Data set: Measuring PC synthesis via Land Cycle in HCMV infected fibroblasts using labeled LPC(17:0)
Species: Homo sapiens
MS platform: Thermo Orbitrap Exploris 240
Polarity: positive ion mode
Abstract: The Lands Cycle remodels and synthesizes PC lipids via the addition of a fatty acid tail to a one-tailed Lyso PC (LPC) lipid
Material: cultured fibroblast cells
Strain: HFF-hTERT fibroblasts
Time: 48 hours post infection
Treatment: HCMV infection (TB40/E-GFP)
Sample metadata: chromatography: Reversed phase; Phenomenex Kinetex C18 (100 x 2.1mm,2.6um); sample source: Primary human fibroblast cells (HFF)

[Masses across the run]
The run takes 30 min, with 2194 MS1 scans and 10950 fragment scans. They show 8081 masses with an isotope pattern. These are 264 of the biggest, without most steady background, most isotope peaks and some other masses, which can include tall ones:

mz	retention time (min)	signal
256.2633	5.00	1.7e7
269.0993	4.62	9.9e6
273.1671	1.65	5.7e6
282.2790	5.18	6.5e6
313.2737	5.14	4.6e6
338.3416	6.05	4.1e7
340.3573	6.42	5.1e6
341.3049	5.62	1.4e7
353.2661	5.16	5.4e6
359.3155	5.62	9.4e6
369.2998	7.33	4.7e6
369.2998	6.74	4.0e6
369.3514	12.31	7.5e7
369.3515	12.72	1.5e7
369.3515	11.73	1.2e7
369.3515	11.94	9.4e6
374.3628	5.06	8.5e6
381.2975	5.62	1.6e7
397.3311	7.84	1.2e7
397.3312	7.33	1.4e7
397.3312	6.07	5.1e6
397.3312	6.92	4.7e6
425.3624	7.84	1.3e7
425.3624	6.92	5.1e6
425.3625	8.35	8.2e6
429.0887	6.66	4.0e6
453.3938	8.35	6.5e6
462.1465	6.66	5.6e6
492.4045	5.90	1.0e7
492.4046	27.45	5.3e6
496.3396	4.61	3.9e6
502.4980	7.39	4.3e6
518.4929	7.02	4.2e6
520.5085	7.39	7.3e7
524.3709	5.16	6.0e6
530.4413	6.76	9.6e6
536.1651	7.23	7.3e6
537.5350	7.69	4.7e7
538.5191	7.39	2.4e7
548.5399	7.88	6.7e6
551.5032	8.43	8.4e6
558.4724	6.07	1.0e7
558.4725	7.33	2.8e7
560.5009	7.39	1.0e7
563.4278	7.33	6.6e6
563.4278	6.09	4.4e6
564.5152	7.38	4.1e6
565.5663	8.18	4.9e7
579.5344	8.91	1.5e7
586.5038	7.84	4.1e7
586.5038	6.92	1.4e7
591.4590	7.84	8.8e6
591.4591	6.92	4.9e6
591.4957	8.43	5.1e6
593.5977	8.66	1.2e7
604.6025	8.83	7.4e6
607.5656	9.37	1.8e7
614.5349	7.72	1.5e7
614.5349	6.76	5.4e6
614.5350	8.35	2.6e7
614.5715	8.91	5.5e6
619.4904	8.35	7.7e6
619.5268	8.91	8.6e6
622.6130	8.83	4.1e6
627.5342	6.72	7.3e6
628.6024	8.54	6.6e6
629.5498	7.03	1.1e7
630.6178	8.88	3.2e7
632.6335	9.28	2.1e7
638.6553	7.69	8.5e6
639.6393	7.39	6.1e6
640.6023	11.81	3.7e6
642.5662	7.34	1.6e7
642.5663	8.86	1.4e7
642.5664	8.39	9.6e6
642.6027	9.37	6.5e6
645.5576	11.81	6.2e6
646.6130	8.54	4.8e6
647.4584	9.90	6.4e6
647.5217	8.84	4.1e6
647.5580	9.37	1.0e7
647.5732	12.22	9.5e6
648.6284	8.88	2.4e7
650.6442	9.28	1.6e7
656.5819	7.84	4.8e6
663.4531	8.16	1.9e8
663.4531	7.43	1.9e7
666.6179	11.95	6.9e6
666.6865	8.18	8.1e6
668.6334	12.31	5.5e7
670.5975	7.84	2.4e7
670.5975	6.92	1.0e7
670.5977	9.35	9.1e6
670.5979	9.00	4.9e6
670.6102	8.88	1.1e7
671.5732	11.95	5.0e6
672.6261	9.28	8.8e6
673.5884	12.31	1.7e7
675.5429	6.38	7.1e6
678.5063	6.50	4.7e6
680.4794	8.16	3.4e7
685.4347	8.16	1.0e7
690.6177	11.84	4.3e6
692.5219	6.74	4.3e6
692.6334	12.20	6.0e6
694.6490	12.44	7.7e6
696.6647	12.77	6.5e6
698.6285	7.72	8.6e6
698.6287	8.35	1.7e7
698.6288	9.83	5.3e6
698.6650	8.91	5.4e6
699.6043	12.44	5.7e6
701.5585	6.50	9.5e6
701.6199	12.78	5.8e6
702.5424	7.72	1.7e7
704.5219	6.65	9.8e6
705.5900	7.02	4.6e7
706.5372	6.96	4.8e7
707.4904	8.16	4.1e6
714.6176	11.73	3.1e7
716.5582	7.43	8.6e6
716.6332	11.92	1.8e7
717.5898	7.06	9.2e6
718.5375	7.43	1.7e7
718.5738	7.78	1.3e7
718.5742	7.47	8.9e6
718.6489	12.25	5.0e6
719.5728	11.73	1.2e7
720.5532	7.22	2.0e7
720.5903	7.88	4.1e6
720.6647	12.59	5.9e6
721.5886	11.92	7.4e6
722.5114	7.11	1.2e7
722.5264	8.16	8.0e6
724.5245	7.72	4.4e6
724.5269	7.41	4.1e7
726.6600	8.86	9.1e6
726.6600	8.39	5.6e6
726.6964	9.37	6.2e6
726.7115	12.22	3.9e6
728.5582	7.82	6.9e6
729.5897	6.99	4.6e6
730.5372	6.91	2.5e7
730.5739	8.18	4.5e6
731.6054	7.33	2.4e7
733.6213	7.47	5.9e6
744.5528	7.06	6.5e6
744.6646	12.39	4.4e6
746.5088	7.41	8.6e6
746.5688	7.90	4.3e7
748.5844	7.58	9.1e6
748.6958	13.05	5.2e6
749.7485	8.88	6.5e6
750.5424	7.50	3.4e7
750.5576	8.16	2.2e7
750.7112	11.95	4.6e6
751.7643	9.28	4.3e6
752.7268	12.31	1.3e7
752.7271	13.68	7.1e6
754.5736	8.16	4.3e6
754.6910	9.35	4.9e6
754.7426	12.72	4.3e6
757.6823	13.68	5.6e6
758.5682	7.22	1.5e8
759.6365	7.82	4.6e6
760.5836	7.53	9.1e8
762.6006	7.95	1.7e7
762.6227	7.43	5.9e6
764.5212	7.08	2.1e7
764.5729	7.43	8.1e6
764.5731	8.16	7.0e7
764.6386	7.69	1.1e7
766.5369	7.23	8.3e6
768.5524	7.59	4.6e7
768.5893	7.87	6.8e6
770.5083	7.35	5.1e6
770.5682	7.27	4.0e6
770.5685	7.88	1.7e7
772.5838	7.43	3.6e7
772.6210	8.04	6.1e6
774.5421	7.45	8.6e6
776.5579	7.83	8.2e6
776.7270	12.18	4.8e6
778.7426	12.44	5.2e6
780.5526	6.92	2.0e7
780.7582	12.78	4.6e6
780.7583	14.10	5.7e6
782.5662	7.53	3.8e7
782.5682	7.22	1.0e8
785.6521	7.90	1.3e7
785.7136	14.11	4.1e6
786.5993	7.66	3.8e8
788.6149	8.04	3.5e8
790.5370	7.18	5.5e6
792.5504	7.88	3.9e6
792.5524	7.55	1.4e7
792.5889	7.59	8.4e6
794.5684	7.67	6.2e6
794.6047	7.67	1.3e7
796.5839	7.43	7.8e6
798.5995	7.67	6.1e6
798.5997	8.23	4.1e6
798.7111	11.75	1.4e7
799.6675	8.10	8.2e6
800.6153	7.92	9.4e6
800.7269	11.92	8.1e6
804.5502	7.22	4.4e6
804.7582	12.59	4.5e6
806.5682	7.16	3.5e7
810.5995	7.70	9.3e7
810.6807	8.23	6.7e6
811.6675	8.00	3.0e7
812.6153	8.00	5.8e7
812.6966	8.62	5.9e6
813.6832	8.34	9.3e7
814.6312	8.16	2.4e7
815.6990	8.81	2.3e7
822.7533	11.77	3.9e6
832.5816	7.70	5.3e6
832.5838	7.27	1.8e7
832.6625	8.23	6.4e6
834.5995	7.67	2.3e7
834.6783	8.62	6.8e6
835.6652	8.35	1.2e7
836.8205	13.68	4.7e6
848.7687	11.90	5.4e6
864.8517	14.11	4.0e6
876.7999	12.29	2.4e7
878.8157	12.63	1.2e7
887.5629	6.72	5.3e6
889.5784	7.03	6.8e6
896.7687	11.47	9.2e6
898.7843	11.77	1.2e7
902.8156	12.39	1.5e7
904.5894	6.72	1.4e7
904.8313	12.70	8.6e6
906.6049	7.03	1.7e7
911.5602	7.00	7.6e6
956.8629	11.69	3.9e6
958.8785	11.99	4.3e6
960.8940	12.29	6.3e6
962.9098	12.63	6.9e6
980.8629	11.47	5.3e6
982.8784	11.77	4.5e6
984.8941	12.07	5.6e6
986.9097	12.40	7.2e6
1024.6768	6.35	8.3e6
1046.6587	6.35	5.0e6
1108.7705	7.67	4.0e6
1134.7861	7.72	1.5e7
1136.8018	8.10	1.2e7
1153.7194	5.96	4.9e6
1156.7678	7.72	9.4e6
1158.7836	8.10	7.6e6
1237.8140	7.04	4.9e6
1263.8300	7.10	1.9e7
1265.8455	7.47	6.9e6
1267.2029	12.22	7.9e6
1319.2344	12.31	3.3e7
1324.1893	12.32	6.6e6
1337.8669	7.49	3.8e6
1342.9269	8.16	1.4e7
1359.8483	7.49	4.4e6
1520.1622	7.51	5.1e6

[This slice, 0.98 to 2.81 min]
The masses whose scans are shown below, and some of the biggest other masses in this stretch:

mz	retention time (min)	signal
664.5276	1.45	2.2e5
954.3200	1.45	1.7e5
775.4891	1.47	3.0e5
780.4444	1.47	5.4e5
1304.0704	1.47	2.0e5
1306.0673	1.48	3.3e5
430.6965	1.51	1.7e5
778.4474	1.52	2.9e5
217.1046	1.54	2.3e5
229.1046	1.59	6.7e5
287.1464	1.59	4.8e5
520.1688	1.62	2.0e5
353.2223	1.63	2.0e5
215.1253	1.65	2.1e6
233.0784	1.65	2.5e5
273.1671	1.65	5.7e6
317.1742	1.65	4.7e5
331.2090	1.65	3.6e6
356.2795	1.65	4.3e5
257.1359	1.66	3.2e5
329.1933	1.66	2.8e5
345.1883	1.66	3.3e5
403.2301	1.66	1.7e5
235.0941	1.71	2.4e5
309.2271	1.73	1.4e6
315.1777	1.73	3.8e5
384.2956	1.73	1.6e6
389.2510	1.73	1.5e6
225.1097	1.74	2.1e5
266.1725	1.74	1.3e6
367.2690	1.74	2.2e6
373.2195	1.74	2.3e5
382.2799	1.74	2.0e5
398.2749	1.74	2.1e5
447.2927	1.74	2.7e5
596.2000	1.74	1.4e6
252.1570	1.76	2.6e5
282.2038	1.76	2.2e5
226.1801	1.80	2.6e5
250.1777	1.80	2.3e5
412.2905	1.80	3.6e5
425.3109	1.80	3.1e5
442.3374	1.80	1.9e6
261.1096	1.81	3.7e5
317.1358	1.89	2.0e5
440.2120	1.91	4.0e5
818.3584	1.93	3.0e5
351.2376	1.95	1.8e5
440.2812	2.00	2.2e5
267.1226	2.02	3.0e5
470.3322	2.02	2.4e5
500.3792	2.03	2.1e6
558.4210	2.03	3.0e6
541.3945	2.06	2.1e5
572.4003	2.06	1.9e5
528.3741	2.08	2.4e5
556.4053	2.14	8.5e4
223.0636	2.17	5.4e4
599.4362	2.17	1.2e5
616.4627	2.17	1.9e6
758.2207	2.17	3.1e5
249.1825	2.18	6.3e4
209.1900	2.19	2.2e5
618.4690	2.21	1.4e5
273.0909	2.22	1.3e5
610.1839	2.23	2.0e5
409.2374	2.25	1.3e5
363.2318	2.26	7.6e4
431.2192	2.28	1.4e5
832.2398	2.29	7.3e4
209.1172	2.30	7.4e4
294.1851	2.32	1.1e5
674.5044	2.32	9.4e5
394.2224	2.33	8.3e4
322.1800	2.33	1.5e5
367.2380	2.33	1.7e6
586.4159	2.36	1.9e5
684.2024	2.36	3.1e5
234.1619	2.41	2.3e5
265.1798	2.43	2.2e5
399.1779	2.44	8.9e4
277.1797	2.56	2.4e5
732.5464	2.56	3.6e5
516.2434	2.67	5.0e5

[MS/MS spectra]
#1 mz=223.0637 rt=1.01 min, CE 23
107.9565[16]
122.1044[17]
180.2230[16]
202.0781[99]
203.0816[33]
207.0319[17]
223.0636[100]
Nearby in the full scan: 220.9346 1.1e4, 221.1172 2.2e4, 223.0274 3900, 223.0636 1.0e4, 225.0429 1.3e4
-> Likely calcium adduct ion: CaC10H15O3+. Estimated probability 0.59.

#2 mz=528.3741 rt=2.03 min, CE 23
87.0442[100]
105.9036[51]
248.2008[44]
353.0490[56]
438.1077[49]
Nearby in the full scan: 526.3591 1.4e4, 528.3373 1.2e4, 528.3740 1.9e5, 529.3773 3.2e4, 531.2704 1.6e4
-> Ion formula probably C25H54NO10+. This scan alone may not settle the call. Much of the strong signal is not assigned to this ion.

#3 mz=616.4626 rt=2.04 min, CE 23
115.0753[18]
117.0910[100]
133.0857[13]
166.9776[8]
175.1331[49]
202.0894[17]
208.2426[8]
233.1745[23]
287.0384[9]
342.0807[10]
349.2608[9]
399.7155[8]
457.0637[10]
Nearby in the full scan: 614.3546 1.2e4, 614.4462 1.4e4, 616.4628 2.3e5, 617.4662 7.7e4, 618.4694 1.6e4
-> Likely PPG (10), CC(O)COC(C)COC(C)COC(C)COC(C)COC(C)COC(C)COC(C)COC(C)COC(C)CO or a close isomer (C30H62O11, [M+NH4]+). Estimated probability 0.90.
Structure candidates for C30H62O11 [M+NH4]+, most likely first:
PPG (10), CC(O)COC(C)COC(C)COC(C)COC(C)COC(C)COC(C)COC(C)COC(C)COC(C)CO (0.45)
CC(O)COC(C)COC(C)COC(C)COC(C)COCC(C)OCC(C)OCC(C)OCC(C)OCC(C)O (0.10)
not listed (0.45)
Peaks:
m/z 115.0753 C6H11O2+
m/z 117.0910 C6H13O2+
m/z 133.0857 C6H13O3+
m/z 175.1331 C9H19O3+
m/z 233.1745 C12H25O4+

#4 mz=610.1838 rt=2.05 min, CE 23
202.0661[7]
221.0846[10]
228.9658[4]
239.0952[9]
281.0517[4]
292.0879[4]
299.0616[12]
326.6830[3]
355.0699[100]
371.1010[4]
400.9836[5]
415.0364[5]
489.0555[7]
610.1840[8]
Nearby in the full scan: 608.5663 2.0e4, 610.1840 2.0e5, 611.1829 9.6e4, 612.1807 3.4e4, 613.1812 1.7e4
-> Reads as siloxane background ion. Estimated probability 0.95.

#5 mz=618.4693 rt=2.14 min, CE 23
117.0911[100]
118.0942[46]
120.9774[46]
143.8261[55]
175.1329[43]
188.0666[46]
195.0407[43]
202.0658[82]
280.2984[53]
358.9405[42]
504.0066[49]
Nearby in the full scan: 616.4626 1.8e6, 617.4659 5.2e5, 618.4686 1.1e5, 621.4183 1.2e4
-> Ion formula probably C30H66NO11+. The selected precursor is its M+2 isotope peak.

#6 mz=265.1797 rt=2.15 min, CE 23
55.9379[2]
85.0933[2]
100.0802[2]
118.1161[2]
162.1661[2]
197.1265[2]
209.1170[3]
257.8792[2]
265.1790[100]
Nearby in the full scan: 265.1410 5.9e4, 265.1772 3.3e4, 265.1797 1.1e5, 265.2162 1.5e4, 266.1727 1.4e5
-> Ion formula probably C16H25O3+.

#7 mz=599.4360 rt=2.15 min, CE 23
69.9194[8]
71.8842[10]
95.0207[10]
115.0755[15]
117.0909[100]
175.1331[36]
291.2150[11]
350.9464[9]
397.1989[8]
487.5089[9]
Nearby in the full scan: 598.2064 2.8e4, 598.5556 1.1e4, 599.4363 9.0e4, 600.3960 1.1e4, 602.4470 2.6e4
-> Appears at about the same time as scan 3, and together they fit one molecule, C30H62O11, as [M+NH4]+ there and [M+H]+ here. [M+H]+ of C30H62O11, probably PPG (10), CC(O)COC(C)COC(C)COC(C)COC(C)COC(C)COC(C)COC(C)COC(C)COC(C)CO. This scan alone may not settle the call. Estimated probability 0.72.
Structure candidates for C30H62O11 [M+H]+, most likely first:
PPG (10), CC(O)COC(C)COC(C)COC(C)COC(C)COC(C)COC(C)COC(C)COC(C)COC(C)CO (0.72)
not listed (0.28)
Peaks:
m/z 115.0755 C6H11O2+
m/z 117.0909 C6H13O2+
m/z 175.1331 C9H19O3+

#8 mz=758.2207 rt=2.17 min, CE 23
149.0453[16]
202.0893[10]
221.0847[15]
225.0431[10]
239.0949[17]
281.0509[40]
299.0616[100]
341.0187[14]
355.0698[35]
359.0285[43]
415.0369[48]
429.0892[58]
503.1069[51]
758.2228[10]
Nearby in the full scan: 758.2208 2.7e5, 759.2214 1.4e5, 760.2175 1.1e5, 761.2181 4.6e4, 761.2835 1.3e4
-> No confident match or formula.

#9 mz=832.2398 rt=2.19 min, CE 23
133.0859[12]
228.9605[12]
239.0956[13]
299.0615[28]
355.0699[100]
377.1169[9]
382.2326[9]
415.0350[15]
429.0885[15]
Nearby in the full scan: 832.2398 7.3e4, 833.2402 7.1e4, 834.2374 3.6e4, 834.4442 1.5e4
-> Reads as siloxane background ion. Estimated probability 0.95.

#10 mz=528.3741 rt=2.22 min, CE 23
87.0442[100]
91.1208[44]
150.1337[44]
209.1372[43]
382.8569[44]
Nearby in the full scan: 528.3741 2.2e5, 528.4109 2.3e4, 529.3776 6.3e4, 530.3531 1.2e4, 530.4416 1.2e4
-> Ion formula probably C25H54NO10+. This scan alone may not settle the call.

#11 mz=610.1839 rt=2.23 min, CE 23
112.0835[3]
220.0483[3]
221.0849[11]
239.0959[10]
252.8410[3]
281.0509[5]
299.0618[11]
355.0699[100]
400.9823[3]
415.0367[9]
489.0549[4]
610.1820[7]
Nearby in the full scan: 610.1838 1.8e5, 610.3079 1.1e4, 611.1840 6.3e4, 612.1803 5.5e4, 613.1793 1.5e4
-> Reads as siloxane background ion. Estimated probability 0.95.

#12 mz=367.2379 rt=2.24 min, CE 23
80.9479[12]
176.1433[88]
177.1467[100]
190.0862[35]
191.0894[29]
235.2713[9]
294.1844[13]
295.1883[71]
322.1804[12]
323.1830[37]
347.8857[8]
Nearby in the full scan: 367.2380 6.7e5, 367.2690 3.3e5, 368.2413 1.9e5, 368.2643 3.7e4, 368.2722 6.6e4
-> Ion formula probably C23H31N2O2+. Much of the strong signal is not assigned to this ion.

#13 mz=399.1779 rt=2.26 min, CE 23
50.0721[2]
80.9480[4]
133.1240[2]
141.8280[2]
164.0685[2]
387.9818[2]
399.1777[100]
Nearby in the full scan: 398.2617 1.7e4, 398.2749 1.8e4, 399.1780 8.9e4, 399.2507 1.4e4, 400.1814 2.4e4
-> Ion formula probably C21H28NaO6+. This scan alone may not settle the call.

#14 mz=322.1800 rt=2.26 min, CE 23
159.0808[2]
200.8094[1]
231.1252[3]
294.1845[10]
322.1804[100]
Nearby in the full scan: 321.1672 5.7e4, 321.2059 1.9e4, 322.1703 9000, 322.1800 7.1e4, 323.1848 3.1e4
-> Ion formula probably C21H24NO2+. Estimated probability 0.86.
Peaks:
m/z 159.0808 C11H11O+
m/z 231.1252 C14H17NO2+•
m/z 294.1845 C20H24NO+ loss of CO
m/z 322.1804 C21H24NO2+ precursor

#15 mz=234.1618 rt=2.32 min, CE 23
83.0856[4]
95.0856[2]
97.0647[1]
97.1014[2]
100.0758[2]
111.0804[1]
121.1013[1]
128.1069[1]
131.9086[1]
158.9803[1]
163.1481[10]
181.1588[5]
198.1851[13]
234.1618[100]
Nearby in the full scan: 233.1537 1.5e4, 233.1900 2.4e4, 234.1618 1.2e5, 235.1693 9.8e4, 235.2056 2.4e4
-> Tentatively 12-chlorododecanamide, NC(=O)CCCCCCCCCCCCl or a related isomer (C12H24ClNO, [M+H]+). Estimated probability 0.63.
Peaks:
m/z 83.0856 C6H11+
m/z 95.0856 C7H11+
m/z 97.0647 C6H9O+
m/z 97.1014 C7H13+
m/z 100.0758 C5H10NO+
m/z 111.0804 C7H11O+
m/z 121.1013 C9H13+
m/z 128.1069 C7H14NO+
m/z 198.1851 C12H24NO+ loss of HCl
m/z 234.1618 C12H25ClNO+ precursor

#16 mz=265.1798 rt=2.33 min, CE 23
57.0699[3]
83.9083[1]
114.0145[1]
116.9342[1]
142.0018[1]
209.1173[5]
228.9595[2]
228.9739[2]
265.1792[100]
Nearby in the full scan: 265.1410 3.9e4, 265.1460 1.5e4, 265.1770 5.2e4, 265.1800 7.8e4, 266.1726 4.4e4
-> Ion formula probably C16H25O3+. The spectrum may be mixed.

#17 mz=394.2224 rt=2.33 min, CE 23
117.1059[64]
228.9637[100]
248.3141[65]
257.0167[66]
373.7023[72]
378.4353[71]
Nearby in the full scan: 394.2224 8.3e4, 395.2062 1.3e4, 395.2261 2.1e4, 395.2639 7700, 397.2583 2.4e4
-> Ion formula probably C21H32NO6+. This ion alone may not settle the call. Much of the strong signal is not assigned to this ion.

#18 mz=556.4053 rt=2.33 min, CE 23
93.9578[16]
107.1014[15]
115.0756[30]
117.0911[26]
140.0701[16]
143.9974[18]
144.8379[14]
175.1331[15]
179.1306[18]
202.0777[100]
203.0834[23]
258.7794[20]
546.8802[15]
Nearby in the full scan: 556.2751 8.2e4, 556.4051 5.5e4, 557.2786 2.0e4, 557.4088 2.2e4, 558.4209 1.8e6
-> Unknown. The spectrum may be mixed.

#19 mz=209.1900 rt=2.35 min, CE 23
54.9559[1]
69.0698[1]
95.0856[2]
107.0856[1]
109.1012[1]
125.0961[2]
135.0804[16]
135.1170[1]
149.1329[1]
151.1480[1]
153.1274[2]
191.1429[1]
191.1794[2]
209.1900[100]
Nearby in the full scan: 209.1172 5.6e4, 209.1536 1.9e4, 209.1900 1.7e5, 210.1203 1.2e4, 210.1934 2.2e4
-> The ion is C14H25O+.

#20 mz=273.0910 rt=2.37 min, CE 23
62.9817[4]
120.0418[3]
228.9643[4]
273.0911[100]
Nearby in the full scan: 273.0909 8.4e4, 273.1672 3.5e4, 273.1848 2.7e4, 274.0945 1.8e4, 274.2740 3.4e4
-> Ion formula probably C19H13O2+. This scan alone may not settle the call. The spectrum may be mixed.

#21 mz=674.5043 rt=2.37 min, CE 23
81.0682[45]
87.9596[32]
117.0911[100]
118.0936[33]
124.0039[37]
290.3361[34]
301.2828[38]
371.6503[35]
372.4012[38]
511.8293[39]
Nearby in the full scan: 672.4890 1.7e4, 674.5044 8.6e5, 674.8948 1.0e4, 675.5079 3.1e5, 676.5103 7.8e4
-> The ion is C33H72NO12+. This scan alone may not settle the call. Much of the strong signal is not assigned to this ion.

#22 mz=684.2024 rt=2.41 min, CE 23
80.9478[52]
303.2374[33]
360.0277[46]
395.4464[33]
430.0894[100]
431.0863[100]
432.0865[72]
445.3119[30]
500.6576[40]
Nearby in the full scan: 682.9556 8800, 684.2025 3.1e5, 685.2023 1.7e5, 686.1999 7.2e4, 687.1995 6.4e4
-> Reads as siloxane background ion. This scan alone may not settle the call. Estimated probability 0.93.

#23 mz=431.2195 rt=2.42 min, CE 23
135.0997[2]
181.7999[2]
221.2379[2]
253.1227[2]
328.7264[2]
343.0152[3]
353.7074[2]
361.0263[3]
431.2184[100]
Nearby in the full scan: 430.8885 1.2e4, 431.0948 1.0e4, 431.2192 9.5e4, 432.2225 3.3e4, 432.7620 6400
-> Ion formula probably C26H32NaO4+. This ion alone may not settle the call.

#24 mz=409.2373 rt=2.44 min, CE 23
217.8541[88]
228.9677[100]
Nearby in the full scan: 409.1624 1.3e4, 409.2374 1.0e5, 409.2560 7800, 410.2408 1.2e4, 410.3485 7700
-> Ion formula probably C26H33O4+. This scan alone may not settle the call.

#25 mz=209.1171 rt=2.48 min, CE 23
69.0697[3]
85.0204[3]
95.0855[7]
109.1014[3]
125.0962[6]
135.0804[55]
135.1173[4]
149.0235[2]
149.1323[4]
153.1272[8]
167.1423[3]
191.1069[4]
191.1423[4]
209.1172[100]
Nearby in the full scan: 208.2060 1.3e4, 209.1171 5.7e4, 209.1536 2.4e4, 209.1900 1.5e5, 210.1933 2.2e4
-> The ion is C12H17O3+. Estimated probability 0.99.
Peaks:
m/z 69.0697 C5H9+
m/z 95.0855 C7H11+
m/z 109.1014 C8H13+
m/z 125.0962 C8H13O+ loss of C4H4O2
m/z 135.0804 C9H11O+ loss of C3H6O2
m/z 135.1173 C10H15+ loss of C2H2O3
m/z 153.1272 C10H17O+ loss of C2O2
m/z 191.1069 C12H15O2+ loss of H2O
m/z 209.1172 C12H17O3+ precursor

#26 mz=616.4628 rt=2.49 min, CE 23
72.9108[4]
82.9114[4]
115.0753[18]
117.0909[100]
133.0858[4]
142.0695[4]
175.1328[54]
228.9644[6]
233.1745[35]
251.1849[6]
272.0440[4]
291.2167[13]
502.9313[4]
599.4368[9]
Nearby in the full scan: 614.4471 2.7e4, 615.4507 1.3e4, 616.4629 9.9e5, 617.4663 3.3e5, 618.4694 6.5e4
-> [M+NH4]+ of C30H62O11: PPG (10), CC(O)COC(C)COC(C)COC(C)COC(C)COC(C)COC(C)COC(C)COC(C)COC(C)CO, or an isomer much like it. Estimated probability 0.92.
Structure candidates for C30H62O11 [M+NH4]+, most likely first:
PPG (10), CC(O)COC(C)COC(C)COC(C)COC(C)COC(C)COC(C)COC(C)COC(C)COC(C)CO (0.47)
CC(O)COC(C)COC(C)COC(C)COC(C)COCC(C)OCC(C)OCC(C)OCC(C)OCC(C)O (0.10)
not listed (0.43)
Peaks:
m/z 115.0753 C6H11O2+
m/z 117.0909 C6H13O2+
m/z 133.0858 C6H13O3+
m/z 175.1328 C9H19O3+
m/z 233.1745 C12H25O4+
m/z 251.1849 C12H27O5+
m/z 291.2167 C15H31O5+
m/z 599.4368 C30H63O11+ loss of NH3

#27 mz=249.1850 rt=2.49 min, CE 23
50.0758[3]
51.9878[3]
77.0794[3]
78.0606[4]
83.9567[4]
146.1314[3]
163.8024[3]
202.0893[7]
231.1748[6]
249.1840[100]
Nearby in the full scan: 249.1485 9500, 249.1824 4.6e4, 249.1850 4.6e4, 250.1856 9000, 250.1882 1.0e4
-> The ion is C16H25O2+. This scan alone may not settle the call. The spectrum may be mixed.

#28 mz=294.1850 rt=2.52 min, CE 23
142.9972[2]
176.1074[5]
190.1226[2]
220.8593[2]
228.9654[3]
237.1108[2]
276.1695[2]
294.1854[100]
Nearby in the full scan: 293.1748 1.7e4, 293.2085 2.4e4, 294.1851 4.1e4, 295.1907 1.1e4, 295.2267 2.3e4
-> This mass peaks at the same time as that of scan 14, which has this ion among its fragments, so it may be a piece broken off in the ion source. Going by this scan only: Ion formula probably C20H24NO+.

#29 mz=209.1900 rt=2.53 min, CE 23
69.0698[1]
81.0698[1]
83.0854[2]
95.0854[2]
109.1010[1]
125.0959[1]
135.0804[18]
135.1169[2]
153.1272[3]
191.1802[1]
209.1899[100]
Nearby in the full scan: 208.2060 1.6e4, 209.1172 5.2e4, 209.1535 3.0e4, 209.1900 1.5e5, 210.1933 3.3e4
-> Likely formula C14H24O ([M+H]+, ion C14H25O+).

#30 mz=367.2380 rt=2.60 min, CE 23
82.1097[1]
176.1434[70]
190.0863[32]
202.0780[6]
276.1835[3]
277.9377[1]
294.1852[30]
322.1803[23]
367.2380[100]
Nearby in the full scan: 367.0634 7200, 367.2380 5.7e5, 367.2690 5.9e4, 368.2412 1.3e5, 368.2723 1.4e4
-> Level 2: 2-Benzyl-2-dimethylamino-1-(4-morpholinophenyl)-1-butanone | C23H30N2O2 | [M+H]+ | CCC(Cc1ccccc1)(C(=O)c1ccc(N2CCOCC2)cc1)N(C)C.
Peaks:
m/z 176.1434 C12H18N+
m/z 190.0863 C11H12NO2+
m/z 294.1852 C20H24NO+ loss of C3H7NO
m/z 322.1803 C21H24NO2+ loss of C2H7N
m/z 367.2380 C23H31N2O2+ precursor

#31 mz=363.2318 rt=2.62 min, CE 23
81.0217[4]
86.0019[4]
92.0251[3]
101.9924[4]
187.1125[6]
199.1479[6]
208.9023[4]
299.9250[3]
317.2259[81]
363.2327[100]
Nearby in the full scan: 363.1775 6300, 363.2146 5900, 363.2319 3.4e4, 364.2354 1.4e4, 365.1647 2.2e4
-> The ion is C25H31O2+. Estimated probability 0.99.
Peaks:
m/z 187.1125 C13H15O+
m/z 199.1479 C15H19+
m/z 317.2259 C24H29+ loss of CH2O2
m/z 363.2327 C25H31O2+ precursor

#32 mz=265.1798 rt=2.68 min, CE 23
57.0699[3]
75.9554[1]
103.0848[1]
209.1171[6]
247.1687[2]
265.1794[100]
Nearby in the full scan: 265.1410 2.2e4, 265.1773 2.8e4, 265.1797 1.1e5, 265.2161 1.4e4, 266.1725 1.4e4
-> Ion formula probably C16H25O3+. Estimated probability 0.57.
Peaks:
m/z 57.0699 C4H9+
m/z 209.1171 C12H17O3+ loss of C4H8
m/z 247.1687 C16H23O2+ loss of H2O
m/z 265.1794 C16H25O3+ precursor

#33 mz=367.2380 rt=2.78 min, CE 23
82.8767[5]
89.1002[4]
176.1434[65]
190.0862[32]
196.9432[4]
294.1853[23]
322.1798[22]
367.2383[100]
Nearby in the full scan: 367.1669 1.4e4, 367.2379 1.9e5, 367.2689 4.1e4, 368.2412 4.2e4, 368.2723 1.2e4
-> [M+H]+ of C23H30N2O2: 2-Benzyl-2-dimethylamino-1-(4-morpholinophenyl)-1-butanone, CCC(Cc1ccccc1)(C(=O)c1ccc(N2CCOCC2)cc1)N(C)C. Estimated probability 0.93.
Structure candidates for C23H30N2O2 [M+H]+, most likely first:
2-Benzyl-2-dimethylamino-1-(4-morpholinophenyl)-1-butanone, CCC(Cc1ccccc1)(C(=O)c1ccc(N2CCOCC2)cc1)N(C)C (0.93)
not listed (0.07)
Peaks:
m/z 176.1434 C12H18N+
m/z 190.0862 C11H12NO2+
m/z 294.1853 C20H24NO+ loss of C3H7NO
m/z 322.1798 C21H24NO2+ loss of C2H7N
m/z 367.2383 C23H31N2O2+ precursor

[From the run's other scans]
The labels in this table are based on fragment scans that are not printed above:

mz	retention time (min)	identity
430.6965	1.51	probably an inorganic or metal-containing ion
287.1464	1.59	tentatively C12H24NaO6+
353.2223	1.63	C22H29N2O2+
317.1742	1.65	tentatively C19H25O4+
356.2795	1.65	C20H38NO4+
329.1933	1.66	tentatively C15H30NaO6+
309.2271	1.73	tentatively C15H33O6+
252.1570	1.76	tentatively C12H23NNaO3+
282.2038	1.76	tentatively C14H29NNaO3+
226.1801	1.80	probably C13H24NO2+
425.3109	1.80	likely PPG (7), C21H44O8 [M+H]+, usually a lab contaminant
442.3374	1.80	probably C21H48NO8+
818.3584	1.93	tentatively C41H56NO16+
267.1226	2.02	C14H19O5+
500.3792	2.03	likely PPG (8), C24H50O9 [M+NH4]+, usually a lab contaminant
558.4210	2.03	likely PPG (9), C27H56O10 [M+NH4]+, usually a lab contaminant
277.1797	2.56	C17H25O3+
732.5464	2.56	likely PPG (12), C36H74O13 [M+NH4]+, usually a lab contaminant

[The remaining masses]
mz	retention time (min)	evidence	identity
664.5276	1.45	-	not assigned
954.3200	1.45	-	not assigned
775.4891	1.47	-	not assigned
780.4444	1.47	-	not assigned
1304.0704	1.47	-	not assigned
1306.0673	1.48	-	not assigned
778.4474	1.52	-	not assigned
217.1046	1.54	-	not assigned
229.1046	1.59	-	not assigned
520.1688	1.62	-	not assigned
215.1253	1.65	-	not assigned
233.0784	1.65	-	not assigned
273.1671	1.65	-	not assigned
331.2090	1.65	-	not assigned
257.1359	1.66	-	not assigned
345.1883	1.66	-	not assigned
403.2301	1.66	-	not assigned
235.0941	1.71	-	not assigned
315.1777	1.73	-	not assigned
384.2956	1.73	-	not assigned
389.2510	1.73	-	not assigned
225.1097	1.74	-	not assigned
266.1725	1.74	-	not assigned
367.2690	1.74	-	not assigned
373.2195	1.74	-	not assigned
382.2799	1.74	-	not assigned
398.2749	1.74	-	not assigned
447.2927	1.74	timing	probably [M+Na]+ of the molecule that gives 425.3109 (likely PPG (7)), usually a lab contaminant
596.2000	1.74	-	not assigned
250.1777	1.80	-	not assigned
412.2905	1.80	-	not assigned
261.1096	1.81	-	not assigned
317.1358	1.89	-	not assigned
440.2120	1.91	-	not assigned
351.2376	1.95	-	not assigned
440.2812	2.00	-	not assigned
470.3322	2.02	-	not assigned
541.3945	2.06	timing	probably [M+H]+ of the molecule that gives 558.4210 (likely PPG (9)), usually a lab contaminant
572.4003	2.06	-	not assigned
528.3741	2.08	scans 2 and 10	tentatively C25H54NO10+ (the spectrum may be mixed)
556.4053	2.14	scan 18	not assigned
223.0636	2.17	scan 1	probably a calcium adduct ion
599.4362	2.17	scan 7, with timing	probably [M+H]+ of the molecule that gives 616.4627 (likely PPG (10) or an isomer), usually a lab contaminant
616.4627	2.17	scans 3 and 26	likely PPG (10) or an isomer, C30H62O11 [M+NH4]+, usually a lab contaminant
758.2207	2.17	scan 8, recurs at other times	not assigned (perhaps background, or a peak's tail)
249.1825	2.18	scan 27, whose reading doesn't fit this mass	not assigned
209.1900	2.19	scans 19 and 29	probably C14H24O [M+H]+
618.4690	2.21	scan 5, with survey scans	probably an isotope peak of 616.4627
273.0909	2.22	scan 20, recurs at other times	tentatively C19H13O2+ (the spectrum may be mixed) (perhaps background, or a peak's tail)
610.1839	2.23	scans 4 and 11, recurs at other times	probably a siloxane background ion (perhaps background, or a peak's tail)
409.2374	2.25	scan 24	tentatively C26H33O4+
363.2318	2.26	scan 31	C25H31O2+
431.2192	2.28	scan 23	tentatively C26H32NaO4+
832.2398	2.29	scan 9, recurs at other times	probably a siloxane background ion (perhaps background, or a peak's tail)
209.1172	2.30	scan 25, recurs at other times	C12H17O3+ (perhaps background, or a peak's tail)
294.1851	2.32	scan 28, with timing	C20H24NO+, probably an in-source fragment of the molecule that gives 322.1800 (tentatively C21H24NO2+)
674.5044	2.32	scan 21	probably C33H72NO12+ (the spectrum may be mixed)
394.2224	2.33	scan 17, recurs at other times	tentatively C21H32NO6+ (the spectrum may be mixed) (perhaps background, or a peak's tail)
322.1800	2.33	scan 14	tentatively C21H24NO2+
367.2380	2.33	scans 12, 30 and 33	putatively 2-Benzyl-2-dimethylamino-1-(4-morpholinophenyl)-1-butanone, C23H30N2O2 [M+H]+, usually a lab contaminant
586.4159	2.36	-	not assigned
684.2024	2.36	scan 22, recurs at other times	probably a siloxane background ion (perhaps background, or a peak's tail)
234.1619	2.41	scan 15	tentatively 12-chlorododecanamide or an isomer, C12H24ClNO [M+H]+
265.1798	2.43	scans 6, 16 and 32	tentatively C16H25O3+
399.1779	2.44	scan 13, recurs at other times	tentatively C21H28NaO6+ (perhaps background, or a peak's tail)
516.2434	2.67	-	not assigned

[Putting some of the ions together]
- At 1.80 min, 2 masses probably come from one molecule, likely PPG (7) (C21H44O8), usually a lab contaminant: 425.3109 [M+H]+ and 447.2927 [M+Na]+.
- At 2.03 min, 2 masses probably come from one molecule, likely PPG (9) (C27H56O10), usually a lab contaminant: 558.4210 [M+NH4]+ and 541.3945 [M+H]+.
- At 2.17 min, 2 masses probably come from one molecule, likely PPG (10) or an isomer (C30H62O11), usually a lab contaminant: 616.4627 [M+NH4]+ and 599.4362 [M+H]+.